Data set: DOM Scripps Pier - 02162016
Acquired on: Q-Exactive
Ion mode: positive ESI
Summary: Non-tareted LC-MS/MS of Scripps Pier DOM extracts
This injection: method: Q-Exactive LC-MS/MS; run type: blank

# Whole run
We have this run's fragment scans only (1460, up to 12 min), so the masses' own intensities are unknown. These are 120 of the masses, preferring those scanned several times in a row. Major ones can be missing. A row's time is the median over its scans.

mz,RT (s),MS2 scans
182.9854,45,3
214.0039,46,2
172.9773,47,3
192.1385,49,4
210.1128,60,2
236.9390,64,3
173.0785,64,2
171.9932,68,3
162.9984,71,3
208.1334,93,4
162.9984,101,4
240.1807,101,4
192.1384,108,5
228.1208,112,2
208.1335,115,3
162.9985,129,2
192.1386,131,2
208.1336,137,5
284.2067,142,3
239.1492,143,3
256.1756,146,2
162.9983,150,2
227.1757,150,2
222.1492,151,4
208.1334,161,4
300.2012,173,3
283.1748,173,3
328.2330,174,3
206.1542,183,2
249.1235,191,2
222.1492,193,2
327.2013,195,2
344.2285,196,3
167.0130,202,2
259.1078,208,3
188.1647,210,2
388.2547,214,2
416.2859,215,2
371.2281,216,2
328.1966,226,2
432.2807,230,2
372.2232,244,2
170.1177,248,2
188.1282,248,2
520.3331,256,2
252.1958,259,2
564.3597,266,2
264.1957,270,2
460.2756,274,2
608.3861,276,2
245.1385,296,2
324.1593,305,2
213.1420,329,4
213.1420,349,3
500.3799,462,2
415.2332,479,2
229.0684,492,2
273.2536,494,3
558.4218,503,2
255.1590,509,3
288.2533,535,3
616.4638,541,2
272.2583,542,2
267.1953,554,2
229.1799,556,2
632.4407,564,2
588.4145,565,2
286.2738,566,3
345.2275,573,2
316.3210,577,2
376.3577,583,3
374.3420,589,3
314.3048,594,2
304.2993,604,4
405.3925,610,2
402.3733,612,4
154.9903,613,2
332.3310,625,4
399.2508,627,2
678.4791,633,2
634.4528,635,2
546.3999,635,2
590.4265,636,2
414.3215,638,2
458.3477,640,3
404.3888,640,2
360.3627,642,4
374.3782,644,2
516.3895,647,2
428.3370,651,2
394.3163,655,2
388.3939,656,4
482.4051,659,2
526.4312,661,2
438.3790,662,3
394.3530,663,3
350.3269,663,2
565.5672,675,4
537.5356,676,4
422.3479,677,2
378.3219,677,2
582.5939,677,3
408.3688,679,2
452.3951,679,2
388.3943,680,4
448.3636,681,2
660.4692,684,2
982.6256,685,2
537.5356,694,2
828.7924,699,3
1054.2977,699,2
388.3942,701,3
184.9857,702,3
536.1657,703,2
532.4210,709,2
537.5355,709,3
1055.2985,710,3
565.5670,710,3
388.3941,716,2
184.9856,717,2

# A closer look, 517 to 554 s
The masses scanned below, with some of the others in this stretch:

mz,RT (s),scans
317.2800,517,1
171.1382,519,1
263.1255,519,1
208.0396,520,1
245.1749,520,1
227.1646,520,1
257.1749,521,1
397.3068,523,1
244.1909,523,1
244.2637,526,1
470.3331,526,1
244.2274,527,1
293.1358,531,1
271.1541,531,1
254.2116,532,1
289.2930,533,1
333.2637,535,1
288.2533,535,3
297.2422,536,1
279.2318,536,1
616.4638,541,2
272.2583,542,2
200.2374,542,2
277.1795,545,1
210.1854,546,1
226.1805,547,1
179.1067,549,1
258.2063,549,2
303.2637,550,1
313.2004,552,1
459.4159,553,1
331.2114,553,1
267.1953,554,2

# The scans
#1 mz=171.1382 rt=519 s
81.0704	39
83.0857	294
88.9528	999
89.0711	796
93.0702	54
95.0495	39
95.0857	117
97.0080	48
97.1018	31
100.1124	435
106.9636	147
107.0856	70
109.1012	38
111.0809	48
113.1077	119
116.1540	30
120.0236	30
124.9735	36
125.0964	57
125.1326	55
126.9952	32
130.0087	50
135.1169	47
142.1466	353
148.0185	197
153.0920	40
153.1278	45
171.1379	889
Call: Likely formula C10H18O2 ([M+H]+, ion C10H19O2+). Much of the strong signal is not assigned to this ion.

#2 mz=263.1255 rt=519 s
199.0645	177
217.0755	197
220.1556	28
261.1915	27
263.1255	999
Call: The ion is C13H20NaO4+. This ion alone may not settle the call.

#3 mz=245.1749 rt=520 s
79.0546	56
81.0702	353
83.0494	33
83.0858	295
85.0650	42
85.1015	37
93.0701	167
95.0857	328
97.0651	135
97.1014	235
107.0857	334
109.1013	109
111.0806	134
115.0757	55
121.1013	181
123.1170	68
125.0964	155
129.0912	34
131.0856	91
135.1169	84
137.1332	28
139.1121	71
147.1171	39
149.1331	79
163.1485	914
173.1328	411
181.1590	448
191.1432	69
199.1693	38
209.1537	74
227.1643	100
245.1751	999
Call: Level 2: Brassylic acid | C13H24O4 | [M+H]+ | O=C(O)CCCCCCCCCCCC(=O)O Shorthand FA 13:1;O2. The spectrum does not place double bonds or branches.
Fragment ions:
m/z 79.0546 C6H7+
m/z 81.0702 C6H9+
m/z 83.0494 C5H7O+
m/z 83.0858 C6H11+
m/z 85.0650 C5H9O+
m/z 85.1015 C6H13+
m/z 93.0701 C7H9+
m/z 95.0857 C7H11+
m/z 97.0651 C6H9O+
m/z 97.1014 C7H13+
m/z 107.0857 C8H11+
m/z 109.1013 C8H13+
m/z 111.0806 C7H11O+
m/z 115.0757 C6H11O2+
m/z 121.1013 C9H13+
m/z 123.1170 C9H15+
m/z 125.0964 C8H13O+
m/z 129.0912 C7H13O2+
m/z 131.0856 C10H11+
m/z 135.1169 C10H15+
m/z 139.1121 C9H15O+
m/z 147.1171 C11H15+
m/z 149.1331 C11H17+
m/z 163.1485 C12H19+
m/z 173.1328 C13H17+
m/z 181.1590 C12H21O+
m/z 191.1432 C13H19O+
m/z 199.1693 C12H23O2+
m/z 209.1537 C13H21O2+
m/z 227.1643 C13H23O3+
m/z 245.1751 C13H25O4+ precursor

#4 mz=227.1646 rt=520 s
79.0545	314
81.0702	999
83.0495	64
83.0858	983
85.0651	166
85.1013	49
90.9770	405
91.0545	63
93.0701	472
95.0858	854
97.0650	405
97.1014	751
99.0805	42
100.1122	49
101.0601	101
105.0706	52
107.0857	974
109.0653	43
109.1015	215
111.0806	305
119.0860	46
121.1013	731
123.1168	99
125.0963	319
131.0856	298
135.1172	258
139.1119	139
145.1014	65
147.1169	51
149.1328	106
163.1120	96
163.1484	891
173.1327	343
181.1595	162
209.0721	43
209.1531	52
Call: Appears at about the same time as scan 3, and the two masses fit one molecule, C13H24O4, as [M+H]+ there and [M+H-H2O]+ here. Brassylic acid, C13H24O4, [M+H-H2O]+, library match (level 2). SMILES O=C(O)CCCCCCCCCCCC(=O)O Chain isomers are possible.
Fragment ions:
m/z 79.0545 C6H7+
m/z 81.0702 C6H9+
m/z 83.0495 C5H7O+
m/z 83.0858 C6H11+
m/z 85.0651 C5H9O+
m/z 85.1013 C6H13+
m/z 91.0545 C7H7+
m/z 93.0701 C7H9+
m/z 95.0858 C7H11+
m/z 97.0650 C6H9O+
m/z 97.1014 C7H13+
m/z 99.0805 C6H11O+
m/z 101.0601 C5H9O2+
m/z 105.0706 C8H9+
m/z 107.0857 C8H11+
m/z 109.1015 C8H13+
m/z 111.0806 C7H11O+
m/z 119.0860 C9H11+
m/z 121.1013 C9H13+
m/z 123.1168 C9H15+
m/z 125.0963 C8H13O+
m/z 131.0856 C10H11+
m/z 135.1172 C10H15+
m/z 139.1119 C9H15O+
m/z 145.1014 C11H13+
m/z 147.1169 C11H15+
m/z 149.1328 C11H17+
m/z 163.1484 C12H19+
m/z 173.1327 C13H17+
m/z 181.1595 C12H21O+
m/z 209.1531 C13H21O2+

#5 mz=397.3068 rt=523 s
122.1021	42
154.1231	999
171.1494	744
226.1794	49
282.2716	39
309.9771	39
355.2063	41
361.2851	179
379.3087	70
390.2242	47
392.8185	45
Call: Likely formula C22H40N2O4 ([M+H]+, ion C22H41N2O4+).
Fragment ions:
m/z 154.1231 C9H16NO+
m/z 171.1494 C9H19N2O+
m/z 361.2851 C22H37N2O2+
Possible structures for C22H40N2O4 [M+H]+ (probability):
NC(=O)CC1(CNC(=O)CCCCCCCCCCCC(=O)O)CCCCC1 (in silico): 11%
none of these: 89%

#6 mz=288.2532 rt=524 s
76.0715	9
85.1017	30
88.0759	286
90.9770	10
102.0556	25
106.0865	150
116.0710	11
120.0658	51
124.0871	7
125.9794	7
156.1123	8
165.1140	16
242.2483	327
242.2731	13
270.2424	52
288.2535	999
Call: Likely formula C16H33NO3 ([M+H]+, ion C16H34NO3+). Class: Carboxylic acids and derivatives.
Fragment ions:
m/z 85.1017 C6H13+
m/z 88.0759 C4H10NO+
m/z 102.0556 C4H8NO2+
m/z 106.0865 C4H12NO2+
m/z 120.0658 C4H10NO3+
m/z 242.2483 C15H32NO+
m/z 270.2424 C16H32NO2+
m/z 288.2535 C16H34NO3+ precursor
Possible structures for C16H33NO3 [M+H]+ (probability):
2-[dodecyl(2-hydroxyethyl)amino]acetic acid, CCCCCCCCCCCCN(CCO)CC(=O)O: 12%
none of these: 88%

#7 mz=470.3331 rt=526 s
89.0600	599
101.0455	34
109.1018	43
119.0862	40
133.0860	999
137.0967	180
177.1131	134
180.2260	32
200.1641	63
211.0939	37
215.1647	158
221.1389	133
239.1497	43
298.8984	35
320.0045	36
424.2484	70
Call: Ion formula probably C22H48NO9+.
Fragment ions:
m/z 89.0600 C4H9O2+
m/z 109.1018 C8H13+
m/z 119.0862 C9H11+
m/z 133.0860 C6H13O3+
m/z 137.0967 C9H13O+
m/z 177.1131 C8H17O4+
m/z 200.1641 C11H22NO2+
m/z 215.1647 C12H23O3+
m/z 221.1389 C10H21O5+
m/z 239.1497 C10H23O6+

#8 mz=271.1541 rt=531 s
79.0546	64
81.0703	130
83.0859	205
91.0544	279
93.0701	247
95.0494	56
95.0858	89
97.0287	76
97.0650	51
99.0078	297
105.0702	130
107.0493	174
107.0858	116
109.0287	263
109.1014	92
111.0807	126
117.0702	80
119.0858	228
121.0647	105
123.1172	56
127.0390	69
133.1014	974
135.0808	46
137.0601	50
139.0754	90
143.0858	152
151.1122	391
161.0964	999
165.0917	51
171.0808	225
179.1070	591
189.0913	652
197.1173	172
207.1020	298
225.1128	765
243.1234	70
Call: A weak lead: FA 12:3;O3 ethyl ester, C14H22O5, [M+H]+.
Fragment ions:
m/z 79.0546 C6H7+
m/z 81.0703 C6H9+
m/z 83.0859 C6H11+
m/z 91.0544 C7H7+
m/z 93.0701 C7H9+
m/z 95.0494 C6H7O+
m/z 95.0858 C7H11+
m/z 97.0287 C5H5O2+
m/z 97.0650 C6H9O+
m/z 99.0078 C4H3O3+
m/z 105.0702 C8H9+
m/z 107.0493 C7H7O+
m/z 107.0858 C8H11+
m/z 109.0287 C6H5O2+
m/z 109.1014 C8H13+
m/z 111.0807 C7H11O+
m/z 117.0702 C9H9+
m/z 119.0858 C9H11+
m/z 121.0647 C8H9O+
m/z 123.1172 C9H15+
m/z 127.0390 C6H7O3+
m/z 133.1014 C10H13+
m/z 135.0808 C9H11O+
m/z 137.0601 C8H9O2+
m/z 139.0754 C8H11O2+
m/z 143.0858 C11H11+
m/z 151.1122 C10H15O+
m/z 161.0964 C11H13O+
m/z 165.0917 C10H13O2+
m/z 171.0808 C12H11O+
m/z 179.1070 C11H15O2+
m/z 189.0913 C12H13O2+
m/z 197.1173 C11H17O3+
m/z 207.1020 C12H15O3+
m/z 225.1128 C12H17O4+
m/z 243.1234 C12H19O5+

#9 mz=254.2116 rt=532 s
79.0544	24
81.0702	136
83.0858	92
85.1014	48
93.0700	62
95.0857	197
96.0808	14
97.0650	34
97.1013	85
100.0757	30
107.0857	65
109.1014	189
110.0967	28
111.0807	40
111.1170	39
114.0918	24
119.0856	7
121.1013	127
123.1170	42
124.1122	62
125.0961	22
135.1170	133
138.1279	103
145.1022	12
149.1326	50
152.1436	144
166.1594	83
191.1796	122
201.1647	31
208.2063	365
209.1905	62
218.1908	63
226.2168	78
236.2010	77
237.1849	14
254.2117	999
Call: The ion is C15H28NO2+.
Fragment ions:
m/z 79.0544 C6H7+
m/z 81.0702 C6H9+
m/z 83.0858 C6H11+
m/z 85.1014 C6H13+
m/z 93.0700 C7H9+
m/z 95.0857 C7H11+
m/z 97.0650 C6H9O+
m/z 97.1013 C7H13+
m/z 100.0757 C5H10NO+
m/z 107.0857 C8H11+
m/z 109.1014 C8H13+
m/z 110.0967 C7H12N+
m/z 111.0807 C7H11O+
m/z 111.1170 C8H15+
m/z 114.0918 C6H12NO+
m/z 121.1013 C9H13+
m/z 123.1170 C9H15+
m/z 124.1122 C8H14N+
m/z 125.0961 C8H13O+
m/z 135.1170 C10H15+
m/z 138.1279 C9H16N+
m/z 149.1326 C11H17+
m/z 152.1436 C10H18N+
m/z 166.1594 C11H20N+
m/z 191.1796 C14H23+
m/z 201.1647 C15H21+
m/z 208.2063 C14H26N+
m/z 209.1905 C14H25O+
m/z 218.1908 C15H24N+
m/z 226.2168 C14H28NO+
m/z 236.2010 C15H26NO+
m/z 254.2117 C15H28NO2+ precursor

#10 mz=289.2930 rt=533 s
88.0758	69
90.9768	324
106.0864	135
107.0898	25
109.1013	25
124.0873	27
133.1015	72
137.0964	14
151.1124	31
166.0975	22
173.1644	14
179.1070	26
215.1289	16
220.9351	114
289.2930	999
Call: Fragments with one fitting formula: 88.0758 C4H10NO+.

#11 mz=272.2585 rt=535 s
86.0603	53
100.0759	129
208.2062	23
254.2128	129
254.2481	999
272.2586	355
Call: Likely formula C16H33NO2 ([M+H]+, ion C16H34NO2+).
Fragment ions:
m/z 86.0603 C4H8NO+
m/z 100.0759 C5H10NO+
m/z 254.2481 C16H32NO+
m/z 272.2586 C16H34NO2+ precursor
Possible structures for C16H33NO2 [M+H]+ (probability):
CCCCCCCCCCCCN1CCOC(O)C1 (in silico): 11%
none of these: 89%

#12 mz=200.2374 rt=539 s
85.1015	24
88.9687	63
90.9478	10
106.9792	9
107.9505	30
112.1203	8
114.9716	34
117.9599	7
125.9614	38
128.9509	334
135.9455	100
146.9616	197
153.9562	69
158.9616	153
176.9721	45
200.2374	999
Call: Ion formula probably C13H30N+. This spectrum alone may not be enough to confirm it.

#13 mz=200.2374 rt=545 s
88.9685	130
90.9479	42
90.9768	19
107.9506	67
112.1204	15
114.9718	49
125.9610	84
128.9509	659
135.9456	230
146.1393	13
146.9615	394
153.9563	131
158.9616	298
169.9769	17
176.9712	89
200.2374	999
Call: The ion is C13H30N+. A better scan would help confirm this. Much of the strong signal is not assigned to this ion.

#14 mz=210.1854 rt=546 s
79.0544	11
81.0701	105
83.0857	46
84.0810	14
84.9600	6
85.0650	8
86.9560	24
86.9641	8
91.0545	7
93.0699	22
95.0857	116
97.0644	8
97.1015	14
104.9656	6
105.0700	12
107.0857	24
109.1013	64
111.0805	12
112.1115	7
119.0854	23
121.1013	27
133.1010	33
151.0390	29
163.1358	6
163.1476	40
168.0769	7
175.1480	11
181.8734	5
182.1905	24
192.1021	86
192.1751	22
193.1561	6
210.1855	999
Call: The ion is C13H24NO+.
Fragment ions:
m/z 79.0544 C6H7+
m/z 81.0701 C6H9+
m/z 83.0857 C6H11+
m/z 84.0810 C5H10N+
m/z 85.0650 C5H9O+
m/z 91.0545 C7H7+
m/z 93.0699 C7H9+
m/z 95.0857 C7H11+
m/z 97.0644 C6H9O+
m/z 97.1015 C7H13+
m/z 105.0700 C8H9+
m/z 107.0857 C8H11+
m/z 109.1013 C8H13+
m/z 111.0805 C7H11O+
m/z 112.1115 C7H14N+
m/z 121.1013 C9H13+
m/z 133.1010 C10H13+
m/z 163.1476 C12H19+
m/z 175.1480 C13H19+
m/z 182.1905 C12H24N+
m/z 192.1751 C13H22N+
m/z 210.1855 C13H24NO+ precursor

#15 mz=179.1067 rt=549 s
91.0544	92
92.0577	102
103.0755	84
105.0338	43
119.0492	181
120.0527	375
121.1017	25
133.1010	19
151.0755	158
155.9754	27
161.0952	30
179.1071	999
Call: Likely formula C11H14O2 ([M+H]+, ion C11H15O2+). A better scan would help confirm this.
Fragment ions:
m/z 91.0544 C7H7+
m/z 103.0755 C5H11O2+
m/z 105.0338 C7H5O+
m/z 119.0492 C8H7O+
m/z 121.1017 C9H13+
m/z 133.1010 C10H13+
m/z 151.0755 C9H11O2+
m/z 179.1071 C11H15O2+ precursor

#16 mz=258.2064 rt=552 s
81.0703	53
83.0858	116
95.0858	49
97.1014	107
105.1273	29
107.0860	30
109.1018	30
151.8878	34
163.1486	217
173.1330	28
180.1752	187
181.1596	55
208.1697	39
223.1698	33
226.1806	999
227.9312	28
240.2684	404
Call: Likely formula C14H27NO3 ([M+H]+, ion C14H28NO3+). Class: Fatty Acyls.
Fragment ions:
m/z 81.0703 C6H9+
m/z 83.0858 C6H11+
m/z 95.0858 C7H11+
m/z 97.1014 C7H13+
m/z 163.1486 C12H19+
m/z 180.1752 C12H22N+
m/z 181.1596 C12H21O+
m/z 226.1806 C13H24NO2+
Possible structures for C14H27NO3 [M+H]+ (probability):
COC(=O)CCCCCCCCCCCC(N)=O (in silico): 9%
14-amino-14-oxotetradecanoic acid, NC(=O)CCCCCCCCCCCCC(=O)O (in silico): 3%
none of these: 88%

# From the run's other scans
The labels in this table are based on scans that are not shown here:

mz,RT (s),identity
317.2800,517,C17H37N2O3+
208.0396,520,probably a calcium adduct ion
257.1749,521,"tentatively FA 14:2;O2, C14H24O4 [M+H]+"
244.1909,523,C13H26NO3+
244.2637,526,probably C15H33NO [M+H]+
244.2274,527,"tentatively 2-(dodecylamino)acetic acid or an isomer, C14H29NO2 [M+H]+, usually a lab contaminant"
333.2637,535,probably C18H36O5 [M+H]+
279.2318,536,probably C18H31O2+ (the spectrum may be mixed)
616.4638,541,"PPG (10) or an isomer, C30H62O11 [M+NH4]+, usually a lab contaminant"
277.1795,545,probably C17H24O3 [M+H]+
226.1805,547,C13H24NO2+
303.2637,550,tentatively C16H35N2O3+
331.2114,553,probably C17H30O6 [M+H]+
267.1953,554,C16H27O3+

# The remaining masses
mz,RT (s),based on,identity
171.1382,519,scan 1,probably C10H18O2 [M+H]+ (the spectrum may be mixed)
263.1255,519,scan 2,probably C13H20NaO4+
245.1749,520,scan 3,"putatively Brassylic acid or an isomer, C13H24O4 [M+H]+, usually a lab contaminant"
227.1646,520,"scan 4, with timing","probably [M+H-H2O]+ of the molecule that gives 245.1749 (putatively Brassylic acid or an isomer), usually a lab contaminant"
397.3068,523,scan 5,probably C22H40N2O4 [M+H]+
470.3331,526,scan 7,tentatively C22H48NO9+
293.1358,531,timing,probably [M+Na]+ of the molecule that gives 271.1541 (tentatively FA 12:3;O3 ethyl ester)
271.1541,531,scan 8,"tentatively FA 12:3;O3 ethyl ester, C14H22O5 [M+H]+"
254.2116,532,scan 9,C15H28NO2+
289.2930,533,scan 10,no label
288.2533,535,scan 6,probably C16H33NO3 [M+H]+
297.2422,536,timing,probably [M+H-2H2O]+ of the molecule that gives 333.2637 (C18H36O5)
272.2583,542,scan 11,probably C16H33NO2 [M+H]+
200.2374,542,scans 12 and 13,tentatively C13H30N+
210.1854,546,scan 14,C13H24NO+
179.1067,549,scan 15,probably C11H14O2 [M+H]+
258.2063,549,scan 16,probably C14H27NO3 [M+H]+
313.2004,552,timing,probably [M+H-H2O]+ of the molecule that gives 331.2114 (C17H30O6)
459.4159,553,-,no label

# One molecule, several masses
- At 520 s, 2 masses probably come from one molecule, putatively Brassylic acid or an isomer (C13H24O4), usually a lab contaminant: 245.1749 [M+H]+ and 227.1646 [M+H-H2O]+.
- At 531 s, 2 masses probably come from one molecule, tentatively FA 12:3;O3 ethyl ester (C14H22O5): 271.1541 [M+H]+ and 293.1358 [M+Na]+.
- At 535 s, 2 masses probably come from one molecule, C18H36O5: 333.2637 [M+H]+ and 297.2422 [M+H-2H2O]+.
- At 553 s, 2 masses probably come from one molecule, C17H30O6: 331.2114 [M+H]+ and 313.2004 [M+H-H2O]+.